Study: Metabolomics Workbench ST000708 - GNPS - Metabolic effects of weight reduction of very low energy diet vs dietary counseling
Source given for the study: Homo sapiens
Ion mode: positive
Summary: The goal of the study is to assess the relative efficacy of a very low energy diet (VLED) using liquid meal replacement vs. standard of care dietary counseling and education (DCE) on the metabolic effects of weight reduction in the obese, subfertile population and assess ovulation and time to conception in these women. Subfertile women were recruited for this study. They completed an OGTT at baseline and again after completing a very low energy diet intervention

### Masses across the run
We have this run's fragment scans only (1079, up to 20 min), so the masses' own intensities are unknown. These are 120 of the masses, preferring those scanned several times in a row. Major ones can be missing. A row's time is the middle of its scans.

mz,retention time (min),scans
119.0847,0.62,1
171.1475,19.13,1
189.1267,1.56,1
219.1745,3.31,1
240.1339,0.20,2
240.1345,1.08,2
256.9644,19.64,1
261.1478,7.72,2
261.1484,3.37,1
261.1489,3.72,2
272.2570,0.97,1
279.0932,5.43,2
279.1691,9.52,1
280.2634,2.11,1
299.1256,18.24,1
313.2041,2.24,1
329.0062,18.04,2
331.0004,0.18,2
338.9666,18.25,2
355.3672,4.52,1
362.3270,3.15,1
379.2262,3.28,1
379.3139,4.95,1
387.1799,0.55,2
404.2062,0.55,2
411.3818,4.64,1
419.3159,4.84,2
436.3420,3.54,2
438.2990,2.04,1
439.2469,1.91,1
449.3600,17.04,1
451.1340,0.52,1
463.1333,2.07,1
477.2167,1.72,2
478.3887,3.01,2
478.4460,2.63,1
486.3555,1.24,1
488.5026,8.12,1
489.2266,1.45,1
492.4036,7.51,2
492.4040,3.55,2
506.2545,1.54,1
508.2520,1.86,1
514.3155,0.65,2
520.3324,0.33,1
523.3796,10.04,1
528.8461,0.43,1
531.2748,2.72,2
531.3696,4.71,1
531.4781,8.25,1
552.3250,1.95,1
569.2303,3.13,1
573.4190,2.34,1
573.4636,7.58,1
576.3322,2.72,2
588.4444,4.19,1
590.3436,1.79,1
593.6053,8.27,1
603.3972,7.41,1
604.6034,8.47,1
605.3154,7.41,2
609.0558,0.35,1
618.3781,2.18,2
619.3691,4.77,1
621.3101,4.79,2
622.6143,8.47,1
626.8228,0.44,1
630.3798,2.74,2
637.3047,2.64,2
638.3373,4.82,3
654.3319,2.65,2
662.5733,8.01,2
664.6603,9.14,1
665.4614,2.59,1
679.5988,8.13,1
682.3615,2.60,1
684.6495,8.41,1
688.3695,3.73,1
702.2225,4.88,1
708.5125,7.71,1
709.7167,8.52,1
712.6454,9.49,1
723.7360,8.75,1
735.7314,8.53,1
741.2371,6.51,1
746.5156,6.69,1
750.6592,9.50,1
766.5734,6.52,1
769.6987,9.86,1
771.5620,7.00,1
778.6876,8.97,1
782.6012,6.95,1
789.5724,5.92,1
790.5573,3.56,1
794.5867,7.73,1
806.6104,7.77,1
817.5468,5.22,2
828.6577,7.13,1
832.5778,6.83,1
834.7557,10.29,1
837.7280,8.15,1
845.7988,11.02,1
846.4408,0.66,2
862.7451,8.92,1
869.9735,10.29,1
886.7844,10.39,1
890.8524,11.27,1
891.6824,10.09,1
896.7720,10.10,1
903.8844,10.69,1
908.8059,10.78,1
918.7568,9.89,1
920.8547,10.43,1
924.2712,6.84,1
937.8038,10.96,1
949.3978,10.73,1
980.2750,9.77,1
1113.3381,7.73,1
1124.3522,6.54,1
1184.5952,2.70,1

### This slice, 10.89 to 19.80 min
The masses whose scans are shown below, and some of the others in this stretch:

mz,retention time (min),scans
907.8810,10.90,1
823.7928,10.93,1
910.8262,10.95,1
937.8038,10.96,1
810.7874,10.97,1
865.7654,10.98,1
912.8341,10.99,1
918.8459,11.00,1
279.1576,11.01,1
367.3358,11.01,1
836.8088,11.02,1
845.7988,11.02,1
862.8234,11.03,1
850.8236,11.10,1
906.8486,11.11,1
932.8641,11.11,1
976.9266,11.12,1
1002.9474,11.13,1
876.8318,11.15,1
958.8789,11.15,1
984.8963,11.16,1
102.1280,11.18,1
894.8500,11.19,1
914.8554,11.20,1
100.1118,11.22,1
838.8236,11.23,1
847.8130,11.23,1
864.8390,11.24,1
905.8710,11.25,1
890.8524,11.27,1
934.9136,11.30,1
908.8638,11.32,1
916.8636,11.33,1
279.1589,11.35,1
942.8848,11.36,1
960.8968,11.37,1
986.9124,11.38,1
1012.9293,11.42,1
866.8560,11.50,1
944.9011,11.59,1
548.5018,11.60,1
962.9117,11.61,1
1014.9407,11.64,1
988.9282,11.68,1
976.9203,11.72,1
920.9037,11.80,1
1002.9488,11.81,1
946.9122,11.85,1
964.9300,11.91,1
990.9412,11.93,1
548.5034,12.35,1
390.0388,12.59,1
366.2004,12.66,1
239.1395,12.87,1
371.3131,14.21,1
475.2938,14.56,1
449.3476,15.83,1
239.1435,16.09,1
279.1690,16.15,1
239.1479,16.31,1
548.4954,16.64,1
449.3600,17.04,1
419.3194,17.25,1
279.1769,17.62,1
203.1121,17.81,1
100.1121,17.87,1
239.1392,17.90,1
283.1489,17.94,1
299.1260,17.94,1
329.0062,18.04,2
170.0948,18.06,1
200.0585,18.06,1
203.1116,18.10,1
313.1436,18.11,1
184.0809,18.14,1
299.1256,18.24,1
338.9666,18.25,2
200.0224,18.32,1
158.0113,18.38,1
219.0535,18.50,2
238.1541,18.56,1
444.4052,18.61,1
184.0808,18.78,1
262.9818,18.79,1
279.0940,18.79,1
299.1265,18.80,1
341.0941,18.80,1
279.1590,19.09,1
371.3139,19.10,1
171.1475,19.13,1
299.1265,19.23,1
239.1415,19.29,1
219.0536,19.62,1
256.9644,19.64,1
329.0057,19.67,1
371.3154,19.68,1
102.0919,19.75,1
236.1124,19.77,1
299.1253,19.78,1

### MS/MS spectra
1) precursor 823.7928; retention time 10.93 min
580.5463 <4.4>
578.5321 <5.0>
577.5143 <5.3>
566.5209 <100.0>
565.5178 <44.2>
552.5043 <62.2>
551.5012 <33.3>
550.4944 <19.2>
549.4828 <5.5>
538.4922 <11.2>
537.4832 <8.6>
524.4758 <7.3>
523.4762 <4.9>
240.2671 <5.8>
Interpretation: Best ion formula, uncertain: C52H104NO5+. What was isolated is the M+1 isotope of that ion.

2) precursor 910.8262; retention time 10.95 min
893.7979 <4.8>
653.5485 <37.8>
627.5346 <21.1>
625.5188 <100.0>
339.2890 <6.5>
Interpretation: Best ion formula, uncertain: C59H108NO5+.
Annotated peaks: 339.2890 C21H39O3+; 625.5188 C41H69O4+; 627.5346 C41H71O4+; 653.5485 C43H73O4+; 893.7979 C59H105O5+

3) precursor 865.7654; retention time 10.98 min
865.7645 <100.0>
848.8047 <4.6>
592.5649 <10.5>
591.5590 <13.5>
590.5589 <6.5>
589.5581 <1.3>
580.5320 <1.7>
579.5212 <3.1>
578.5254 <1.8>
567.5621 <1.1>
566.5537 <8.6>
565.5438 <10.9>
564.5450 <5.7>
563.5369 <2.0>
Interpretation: Best ion formula, uncertain: C55H102NaO5+. This ion alone may not settle the call.

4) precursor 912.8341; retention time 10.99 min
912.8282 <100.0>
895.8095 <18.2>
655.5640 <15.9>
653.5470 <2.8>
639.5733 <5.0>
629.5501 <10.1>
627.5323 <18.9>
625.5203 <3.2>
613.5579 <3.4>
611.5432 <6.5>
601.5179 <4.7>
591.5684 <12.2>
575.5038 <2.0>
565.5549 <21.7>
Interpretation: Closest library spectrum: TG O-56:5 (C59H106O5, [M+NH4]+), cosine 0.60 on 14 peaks; too weak to name it. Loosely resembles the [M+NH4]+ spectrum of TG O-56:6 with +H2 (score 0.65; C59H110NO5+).

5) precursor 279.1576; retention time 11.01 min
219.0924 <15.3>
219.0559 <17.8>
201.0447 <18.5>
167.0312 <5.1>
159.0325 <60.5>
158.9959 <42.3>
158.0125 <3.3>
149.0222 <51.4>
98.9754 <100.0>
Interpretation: Reads as calcium adduct ion (CaC10H27N2O4+). Confidence 0.73.

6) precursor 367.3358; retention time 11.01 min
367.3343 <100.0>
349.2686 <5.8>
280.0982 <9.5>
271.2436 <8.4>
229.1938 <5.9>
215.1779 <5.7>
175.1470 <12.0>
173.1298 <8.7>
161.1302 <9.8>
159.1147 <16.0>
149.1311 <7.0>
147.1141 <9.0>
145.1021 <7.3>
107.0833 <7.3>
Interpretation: Ion formula C27H43+; adduct and structure open.

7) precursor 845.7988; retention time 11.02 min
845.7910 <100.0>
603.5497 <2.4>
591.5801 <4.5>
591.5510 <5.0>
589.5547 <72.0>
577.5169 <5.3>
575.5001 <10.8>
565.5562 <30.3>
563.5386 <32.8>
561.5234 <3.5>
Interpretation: Best ion formula, uncertain: C55H105O5+.
Annotated peaks: 561.5234 C37H69O3+; 563.5386 C37H71O3+; 565.5562 C37H73O3+; 575.5001 C37H67O4+; 577.5169 C37H69O4+; 589.5547 C39H73O3+; 845.7910 C55H105O5+ precursor

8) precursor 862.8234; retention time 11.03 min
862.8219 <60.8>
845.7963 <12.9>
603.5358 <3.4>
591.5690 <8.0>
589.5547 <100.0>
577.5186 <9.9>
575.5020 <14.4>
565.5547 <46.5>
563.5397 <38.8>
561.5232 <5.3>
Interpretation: C55H104O5, [M+NH4]+: TG O-52:2 or an isomer (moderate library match). Class: ether triacylglycerol.
Annotated peaks: 561.5232 C37H69O3+; 565.5547 C37H73O3+; 589.5547 C39H73O3+; 591.5690 C39H75O3+; 845.7963 C55H105O5+; 862.8219 C55H108NO5+ precursor

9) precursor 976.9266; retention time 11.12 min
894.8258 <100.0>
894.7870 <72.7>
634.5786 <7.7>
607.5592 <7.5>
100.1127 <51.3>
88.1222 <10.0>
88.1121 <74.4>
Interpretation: Best ion formula, uncertain: C62H122NO6+.

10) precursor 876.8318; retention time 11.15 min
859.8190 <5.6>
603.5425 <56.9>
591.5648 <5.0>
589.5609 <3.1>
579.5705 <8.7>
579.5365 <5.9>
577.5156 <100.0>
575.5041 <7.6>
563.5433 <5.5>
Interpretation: C56H110NO5+; most likely C56H106O5 as [M+NH4]+. No structure assigned. Confidence 0.90. Class: Glycerolipids.
Annotated peaks: 577.5156 C37H69O4+; 579.5365 C37H71O4+; 579.5705 C38H75O3+

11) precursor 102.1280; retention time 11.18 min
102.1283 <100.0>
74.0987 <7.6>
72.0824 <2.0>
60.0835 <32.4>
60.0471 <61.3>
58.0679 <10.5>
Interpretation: Best ion formula, uncertain: C6H16N+. Some main peaks are unassigned, so the spectrum may be mixed.

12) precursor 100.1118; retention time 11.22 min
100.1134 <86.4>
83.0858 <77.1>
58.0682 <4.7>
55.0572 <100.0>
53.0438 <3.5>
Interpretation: Ion formula C6H14N+; adduct and structure open. A better scan would help confirm this.

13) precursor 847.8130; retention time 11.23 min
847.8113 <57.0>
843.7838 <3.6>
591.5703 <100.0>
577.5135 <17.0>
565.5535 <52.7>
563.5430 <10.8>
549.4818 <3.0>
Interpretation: Best ion formula, uncertain: C55H107O5+.
Annotated peaks: 565.5535 C37H73O3+; 591.5703 C39H75O3+; 847.8113 C55H107O5+ precursor

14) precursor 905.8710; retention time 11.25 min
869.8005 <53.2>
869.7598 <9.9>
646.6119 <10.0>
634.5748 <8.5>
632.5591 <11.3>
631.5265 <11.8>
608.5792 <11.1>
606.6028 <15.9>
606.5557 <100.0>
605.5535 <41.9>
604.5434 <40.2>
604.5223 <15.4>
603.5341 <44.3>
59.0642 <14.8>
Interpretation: Best ion formula, uncertain: C57H113N2O5+. This ion alone may not settle the call.

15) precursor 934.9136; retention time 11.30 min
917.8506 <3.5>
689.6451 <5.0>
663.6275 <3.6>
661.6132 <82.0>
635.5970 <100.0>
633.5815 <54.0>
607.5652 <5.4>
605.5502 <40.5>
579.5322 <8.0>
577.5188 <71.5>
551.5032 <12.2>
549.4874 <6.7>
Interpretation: Best ion formula, uncertain: C60H120NO5+.

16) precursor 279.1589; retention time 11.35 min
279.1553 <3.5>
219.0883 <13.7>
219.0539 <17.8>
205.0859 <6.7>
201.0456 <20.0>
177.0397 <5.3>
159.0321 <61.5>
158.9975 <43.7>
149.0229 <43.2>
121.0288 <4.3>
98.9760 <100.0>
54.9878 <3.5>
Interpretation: Reads as calcium adduct ion (CaC10H27N2O4+). Confidence 0.73.

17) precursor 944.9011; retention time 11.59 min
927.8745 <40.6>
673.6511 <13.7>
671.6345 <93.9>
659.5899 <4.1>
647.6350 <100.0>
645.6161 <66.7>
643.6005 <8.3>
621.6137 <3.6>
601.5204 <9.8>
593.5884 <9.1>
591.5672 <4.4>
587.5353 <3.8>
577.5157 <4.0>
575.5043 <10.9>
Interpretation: Best ion formula, uncertain: C61H118NO5+.
Annotated peaks: 575.5043 C37H67O4+; 591.5672 C39H75O3+; 593.5884 C39H77O3+; 643.6005 C43H79O3+; 645.6161 C43H81O3+; 647.6350 C43H83O3+; 671.6345 C45H83O3+; 673.6511 C45H85O3+; 927.8745 C61H115O5+

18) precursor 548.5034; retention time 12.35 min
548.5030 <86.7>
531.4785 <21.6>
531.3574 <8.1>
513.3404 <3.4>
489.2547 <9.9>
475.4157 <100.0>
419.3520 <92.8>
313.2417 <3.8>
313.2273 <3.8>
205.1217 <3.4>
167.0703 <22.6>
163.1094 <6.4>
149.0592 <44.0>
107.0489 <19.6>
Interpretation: Likely Irganox 1076, CCCCCCCCCCCCCCCCCCOC(=O)CCc1cc(C(C)(C)C)c(O)c(C(C)(C)C)c1 or a close isomer (C35H62O3, [M+NH4]+). Confidence 0.87. Class: Fatty Acyls.
Structure candidates for C35H62O3 [M+NH4]+, most likely first: Irganox 1076, CCCCCCCCCCCCCCCCCCOC(=O)CCc1cc(C(C)(C)C)c(O)c(C(C)(C)C)c1 0.38; octadecyl 3-(2,3-ditert-butyl-4-hydroxyphenyl)propanoate, CCCCCCCCCCCCCCCCCCOC(=O)CCc1ccc(O)c(C(C)(C)C)c1C(C)(C)C 0.03; none of these 0.59
Annotated peaks: 107.0489 C7H7O+; 149.0592 C9H9O2+; 167.0703 C9H11O3+; 419.3520 C27H47O3+; 475.4157 C31H55O3+; 531.4785 C35H63O3+; 548.5030 C35H66NO3+ precursor

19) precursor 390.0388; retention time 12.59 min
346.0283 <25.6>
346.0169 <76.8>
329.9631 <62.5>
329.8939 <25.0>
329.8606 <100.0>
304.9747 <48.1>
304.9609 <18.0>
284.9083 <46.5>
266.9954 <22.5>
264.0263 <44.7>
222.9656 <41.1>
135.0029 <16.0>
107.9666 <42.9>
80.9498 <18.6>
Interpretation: Likely inorganic or metal-containing ion. Confidence 0.65.

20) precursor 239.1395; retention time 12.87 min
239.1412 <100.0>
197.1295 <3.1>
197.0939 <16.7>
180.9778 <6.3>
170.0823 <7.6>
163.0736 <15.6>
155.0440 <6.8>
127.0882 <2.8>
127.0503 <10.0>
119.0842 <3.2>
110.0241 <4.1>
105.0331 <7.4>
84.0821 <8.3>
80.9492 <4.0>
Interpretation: Mass differences fit C2H2O to 197.1295. By mass alone: 155.0440 C6H7N2O3+, 110.0241 C5H4NO2+.

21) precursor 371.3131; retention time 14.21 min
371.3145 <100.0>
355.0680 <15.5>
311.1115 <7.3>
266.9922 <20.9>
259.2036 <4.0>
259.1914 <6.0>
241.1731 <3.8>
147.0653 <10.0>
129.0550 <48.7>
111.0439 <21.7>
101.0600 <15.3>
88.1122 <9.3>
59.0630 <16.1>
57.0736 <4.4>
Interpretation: C22H43O4+; most likely C22H42O4 as [M+H]+. No structure assigned. Confidence 0.76.
Structure candidates for C22H42O4 [M+H]+, most likely first: Di(2-ethylhexyl) adipate, CCCCC(CC)COC(=O)CCCCC(=O)OCC(CC)CCCC 0.20; Dioctyl adipate, CCCCCCCCOC(=O)CCCCC(=O)OCCCCCCCC 0.19; none of these 0.61
Annotated peaks: 101.0600 C5H9O2+; 111.0439 C6H7O2+; 129.0550 C6H9O3+; 147.0653 C6H11O4+; 259.1914 C14H27O4+; 371.3145 C22H43O4+ precursor

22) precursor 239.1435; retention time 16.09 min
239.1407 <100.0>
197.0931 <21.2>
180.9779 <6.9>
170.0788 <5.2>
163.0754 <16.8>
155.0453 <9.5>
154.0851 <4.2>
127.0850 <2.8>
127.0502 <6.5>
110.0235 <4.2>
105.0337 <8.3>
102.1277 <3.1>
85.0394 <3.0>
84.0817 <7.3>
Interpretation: By mass alone: 102.1277 C6H16N+.

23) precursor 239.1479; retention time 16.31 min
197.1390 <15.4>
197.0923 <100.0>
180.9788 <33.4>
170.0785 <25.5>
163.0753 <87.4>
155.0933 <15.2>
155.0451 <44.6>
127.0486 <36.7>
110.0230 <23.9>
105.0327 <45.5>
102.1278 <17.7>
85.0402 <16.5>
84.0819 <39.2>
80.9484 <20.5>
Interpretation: By mass alone: 110.0230 C5H4NO2+, 102.1278 C6H16N+, 85.0402 C3H5N2O+.

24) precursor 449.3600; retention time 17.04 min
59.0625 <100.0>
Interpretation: Ion formula C26H50NaO4+; adduct and structure open. This ion alone may not settle the call.

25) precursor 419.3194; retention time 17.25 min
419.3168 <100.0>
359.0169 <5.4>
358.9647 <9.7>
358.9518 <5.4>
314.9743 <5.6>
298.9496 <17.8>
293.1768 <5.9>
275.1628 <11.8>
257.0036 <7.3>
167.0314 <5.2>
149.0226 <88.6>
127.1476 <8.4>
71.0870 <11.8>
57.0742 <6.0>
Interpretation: By mass alone: 127.1476 C9H19+. Candidate ion formulas, none certain: C23H47O4S+, score 0.09.

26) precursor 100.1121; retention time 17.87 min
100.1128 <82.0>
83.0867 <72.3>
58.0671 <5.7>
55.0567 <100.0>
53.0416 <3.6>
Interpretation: Ion formula C6H14N+; adduct and structure open. A better scan would help confirm this.

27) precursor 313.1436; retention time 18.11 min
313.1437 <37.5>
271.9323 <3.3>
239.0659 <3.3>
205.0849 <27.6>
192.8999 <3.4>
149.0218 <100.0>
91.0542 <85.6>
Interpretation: Ion formula C19H21O4+; adduct and structure open. Confidence 0.98. Class: Benzene and substituted derivatives. A better scan would help confirm this.
Annotated peaks: 91.0542 C7H7+; 205.0849 C12H13O3+; 313.1437 C19H21O4+ precursor

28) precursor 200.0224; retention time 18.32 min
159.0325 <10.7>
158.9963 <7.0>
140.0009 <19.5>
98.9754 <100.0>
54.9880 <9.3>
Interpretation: Reads as calcium adduct ion (CaC6H10NO4+). Confidence 0.80.

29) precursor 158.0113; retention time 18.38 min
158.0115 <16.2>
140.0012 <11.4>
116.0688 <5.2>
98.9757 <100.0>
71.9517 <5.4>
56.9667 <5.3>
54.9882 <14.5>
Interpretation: Likely inorganic or metal-containing ion. Confidence 0.80.

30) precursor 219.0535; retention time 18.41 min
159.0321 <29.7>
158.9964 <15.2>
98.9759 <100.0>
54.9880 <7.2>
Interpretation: Likely metal adduct ion. Confidence 0.60.

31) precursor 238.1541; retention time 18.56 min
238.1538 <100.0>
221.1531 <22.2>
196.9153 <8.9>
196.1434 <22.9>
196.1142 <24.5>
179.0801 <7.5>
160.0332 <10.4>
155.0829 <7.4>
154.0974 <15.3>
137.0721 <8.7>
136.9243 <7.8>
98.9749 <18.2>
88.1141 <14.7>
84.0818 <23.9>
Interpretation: Mass differences fit C2H2O to 196.1434, C3H9N to 179.0801.

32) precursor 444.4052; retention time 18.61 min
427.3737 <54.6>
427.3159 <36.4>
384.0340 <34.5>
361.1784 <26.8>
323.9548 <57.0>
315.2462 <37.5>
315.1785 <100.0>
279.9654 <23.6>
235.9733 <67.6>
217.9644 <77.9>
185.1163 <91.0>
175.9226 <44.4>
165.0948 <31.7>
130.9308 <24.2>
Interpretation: Best ion formula, uncertain: C26H54NO4+. Some main peaks are unassigned, so the spectrum may be mixed.

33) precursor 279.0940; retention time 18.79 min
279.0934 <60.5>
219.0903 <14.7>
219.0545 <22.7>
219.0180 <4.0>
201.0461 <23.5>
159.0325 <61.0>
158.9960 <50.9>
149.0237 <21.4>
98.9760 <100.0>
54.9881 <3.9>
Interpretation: Likely metal adduct ion. Confidence 0.62.

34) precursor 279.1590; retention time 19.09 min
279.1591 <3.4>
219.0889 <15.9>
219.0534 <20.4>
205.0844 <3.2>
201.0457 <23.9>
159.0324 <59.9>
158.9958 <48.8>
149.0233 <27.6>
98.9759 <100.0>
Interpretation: Reads as calcium adduct ion (CaC10H27N2O4+). Confidence 0.73.

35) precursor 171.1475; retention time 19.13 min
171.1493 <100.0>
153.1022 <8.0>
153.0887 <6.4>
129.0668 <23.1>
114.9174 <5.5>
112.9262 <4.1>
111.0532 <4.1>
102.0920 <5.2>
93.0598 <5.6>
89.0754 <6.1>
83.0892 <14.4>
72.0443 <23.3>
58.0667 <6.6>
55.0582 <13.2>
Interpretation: By mass alone: 72.0443 C3H6NO+.

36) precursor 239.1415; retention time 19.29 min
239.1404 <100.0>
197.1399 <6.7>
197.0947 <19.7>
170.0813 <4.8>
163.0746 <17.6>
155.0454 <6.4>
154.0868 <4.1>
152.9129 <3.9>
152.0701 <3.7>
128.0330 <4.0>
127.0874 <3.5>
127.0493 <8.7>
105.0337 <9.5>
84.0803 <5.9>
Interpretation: Mass differences fit C3H6 to 197.0947. By mass alone: 154.0868 C8H12NO2+.

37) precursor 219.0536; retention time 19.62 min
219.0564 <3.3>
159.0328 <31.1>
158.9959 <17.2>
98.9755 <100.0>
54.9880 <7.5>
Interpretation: Likely metal adduct ion. Confidence 0.60.

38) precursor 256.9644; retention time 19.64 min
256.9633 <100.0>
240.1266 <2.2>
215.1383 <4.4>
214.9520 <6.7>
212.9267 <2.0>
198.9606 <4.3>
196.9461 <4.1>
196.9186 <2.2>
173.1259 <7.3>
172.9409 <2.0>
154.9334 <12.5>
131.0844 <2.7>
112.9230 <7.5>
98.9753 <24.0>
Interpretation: Likely inorganic or metal-containing ion. Confidence 0.80.

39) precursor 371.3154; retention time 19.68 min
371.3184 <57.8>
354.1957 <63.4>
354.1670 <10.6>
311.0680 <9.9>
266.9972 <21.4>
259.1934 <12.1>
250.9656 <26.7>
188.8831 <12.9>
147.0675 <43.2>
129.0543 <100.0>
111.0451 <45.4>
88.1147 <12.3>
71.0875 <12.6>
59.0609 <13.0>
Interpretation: By mass alone: 59.0609 C2H7N2+.

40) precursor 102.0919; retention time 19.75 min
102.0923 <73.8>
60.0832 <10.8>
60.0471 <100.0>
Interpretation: Best ion formula, uncertain: C5H12NO+.

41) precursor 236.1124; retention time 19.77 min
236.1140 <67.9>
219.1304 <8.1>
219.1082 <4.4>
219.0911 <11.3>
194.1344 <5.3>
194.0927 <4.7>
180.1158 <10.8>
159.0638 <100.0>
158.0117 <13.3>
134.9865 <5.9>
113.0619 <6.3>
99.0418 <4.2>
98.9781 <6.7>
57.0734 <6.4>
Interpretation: Best ion formula, uncertain: C9H18NO6+. The call may need more than this one scan.

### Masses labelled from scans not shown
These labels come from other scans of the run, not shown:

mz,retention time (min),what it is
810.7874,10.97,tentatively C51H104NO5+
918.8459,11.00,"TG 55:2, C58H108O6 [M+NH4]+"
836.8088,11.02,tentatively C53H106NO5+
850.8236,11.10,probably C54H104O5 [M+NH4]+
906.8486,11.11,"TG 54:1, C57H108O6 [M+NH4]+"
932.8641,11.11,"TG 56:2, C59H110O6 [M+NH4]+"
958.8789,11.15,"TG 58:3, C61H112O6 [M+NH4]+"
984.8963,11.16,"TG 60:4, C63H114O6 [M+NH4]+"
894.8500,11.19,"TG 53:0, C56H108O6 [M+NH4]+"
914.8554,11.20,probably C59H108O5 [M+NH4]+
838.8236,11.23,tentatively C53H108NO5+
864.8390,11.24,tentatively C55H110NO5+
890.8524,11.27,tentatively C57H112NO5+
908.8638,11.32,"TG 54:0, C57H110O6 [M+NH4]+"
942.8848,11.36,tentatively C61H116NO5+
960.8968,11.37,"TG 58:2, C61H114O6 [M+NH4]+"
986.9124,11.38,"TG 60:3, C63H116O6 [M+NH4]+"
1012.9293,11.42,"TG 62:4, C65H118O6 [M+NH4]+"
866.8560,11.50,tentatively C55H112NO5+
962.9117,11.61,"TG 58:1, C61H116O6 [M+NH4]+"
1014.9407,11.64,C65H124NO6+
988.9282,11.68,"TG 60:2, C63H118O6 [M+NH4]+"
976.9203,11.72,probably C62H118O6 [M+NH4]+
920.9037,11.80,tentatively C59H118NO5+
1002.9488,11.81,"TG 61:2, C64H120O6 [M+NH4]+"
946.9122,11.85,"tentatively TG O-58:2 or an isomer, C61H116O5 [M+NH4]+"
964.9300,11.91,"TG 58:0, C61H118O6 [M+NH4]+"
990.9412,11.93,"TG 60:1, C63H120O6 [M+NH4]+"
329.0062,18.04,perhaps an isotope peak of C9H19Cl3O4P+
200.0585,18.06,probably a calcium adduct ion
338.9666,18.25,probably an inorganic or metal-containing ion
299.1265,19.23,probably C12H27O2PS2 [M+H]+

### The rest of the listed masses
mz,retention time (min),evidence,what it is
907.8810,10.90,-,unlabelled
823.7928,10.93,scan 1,perhaps an isotope peak of C52H104NO5+
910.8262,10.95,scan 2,tentatively C59H108NO5+
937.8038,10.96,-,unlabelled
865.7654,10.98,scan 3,tentatively C55H102NaO5+
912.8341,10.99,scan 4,unlabelled
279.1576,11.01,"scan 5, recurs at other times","probably a calcium adduct ion (perhaps background, or a peak's tail)"
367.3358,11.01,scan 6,probably C27H43+
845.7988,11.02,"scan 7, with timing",probably [M+H]+ of the molecule that gives 862.8234 (tentatively TG O-52:2 or an isomer)
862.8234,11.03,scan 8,"tentatively TG O-52:2 or an isomer, C55H104O5 [M+NH4]+"
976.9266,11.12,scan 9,tentatively C62H122NO6+
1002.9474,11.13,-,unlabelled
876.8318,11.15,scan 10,probably C56H106O5 [M+NH4]+
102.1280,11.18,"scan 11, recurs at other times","tentatively C6H16N+ (the spectrum may be mixed) (perhaps background, or a peak's tail)"
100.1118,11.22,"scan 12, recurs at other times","probably C6H14N+ (perhaps background, or a peak's tail)"
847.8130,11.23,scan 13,tentatively C55H107O5+
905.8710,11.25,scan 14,tentatively C57H113N2O5+
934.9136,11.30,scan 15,tentatively C60H120NO5+
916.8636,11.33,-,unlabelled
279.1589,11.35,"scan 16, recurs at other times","probably a calcium adduct ion (perhaps background, or a peak's tail)"
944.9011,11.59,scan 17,tentatively C61H118NO5+
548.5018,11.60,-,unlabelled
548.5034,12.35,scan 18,"likely Irganox 1076 or an isomer, C35H62O3 [M+NH4]+, usually a lab contaminant"
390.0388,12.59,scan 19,probably an inorganic or metal-containing ion
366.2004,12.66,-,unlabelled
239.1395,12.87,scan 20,unlabelled
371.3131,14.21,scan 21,probably C22H42O4 [M+H]+
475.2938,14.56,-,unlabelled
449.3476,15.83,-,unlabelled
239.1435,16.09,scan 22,unlabelled
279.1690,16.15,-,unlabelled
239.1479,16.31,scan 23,unlabelled
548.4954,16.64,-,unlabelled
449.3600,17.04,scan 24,probably C26H50NaO4+
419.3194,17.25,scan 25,unlabelled
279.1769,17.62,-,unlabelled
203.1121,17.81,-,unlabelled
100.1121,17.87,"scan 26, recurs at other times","probably C6H14N+ (perhaps background, or a peak's tail)"
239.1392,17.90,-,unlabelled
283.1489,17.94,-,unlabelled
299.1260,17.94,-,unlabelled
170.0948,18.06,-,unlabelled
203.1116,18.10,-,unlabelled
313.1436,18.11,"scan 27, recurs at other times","probably C19H21O4+ (perhaps background, or a peak's tail)"
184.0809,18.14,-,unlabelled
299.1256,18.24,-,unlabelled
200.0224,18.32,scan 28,probably a calcium adduct ion
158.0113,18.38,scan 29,probably an inorganic or metal-containing ion
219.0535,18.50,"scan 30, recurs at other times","probably a metal adduct ion (perhaps background, or a peak's tail)"
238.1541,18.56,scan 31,unlabelled
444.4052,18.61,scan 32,tentatively C26H54NO4+ (the spectrum may be mixed)
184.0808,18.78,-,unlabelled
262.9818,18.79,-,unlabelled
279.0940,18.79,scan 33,probably a metal adduct ion
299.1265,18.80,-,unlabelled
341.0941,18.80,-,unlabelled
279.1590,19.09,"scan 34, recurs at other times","probably a calcium adduct ion (perhaps background, or a peak's tail)"
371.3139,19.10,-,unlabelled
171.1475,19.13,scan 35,unlabelled
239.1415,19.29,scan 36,unlabelled
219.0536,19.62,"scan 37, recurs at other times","probably a metal adduct ion (perhaps background, or a peak's tail)"
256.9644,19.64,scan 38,probably an inorganic or metal-containing ion
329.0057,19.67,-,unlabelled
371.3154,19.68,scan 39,unlabelled
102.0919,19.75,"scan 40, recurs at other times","tentatively C5H12NO+ (perhaps background, or a peak's tail)"
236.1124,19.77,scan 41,tentatively C9H18NO6+
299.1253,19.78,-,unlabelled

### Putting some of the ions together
- At 11.03 min, 2 masses probably come from one molecule, tentatively TG O-52:2 or an isomer (C55H104O5): 862.8234 [M+NH4]+ and 845.7988 [M+H]+.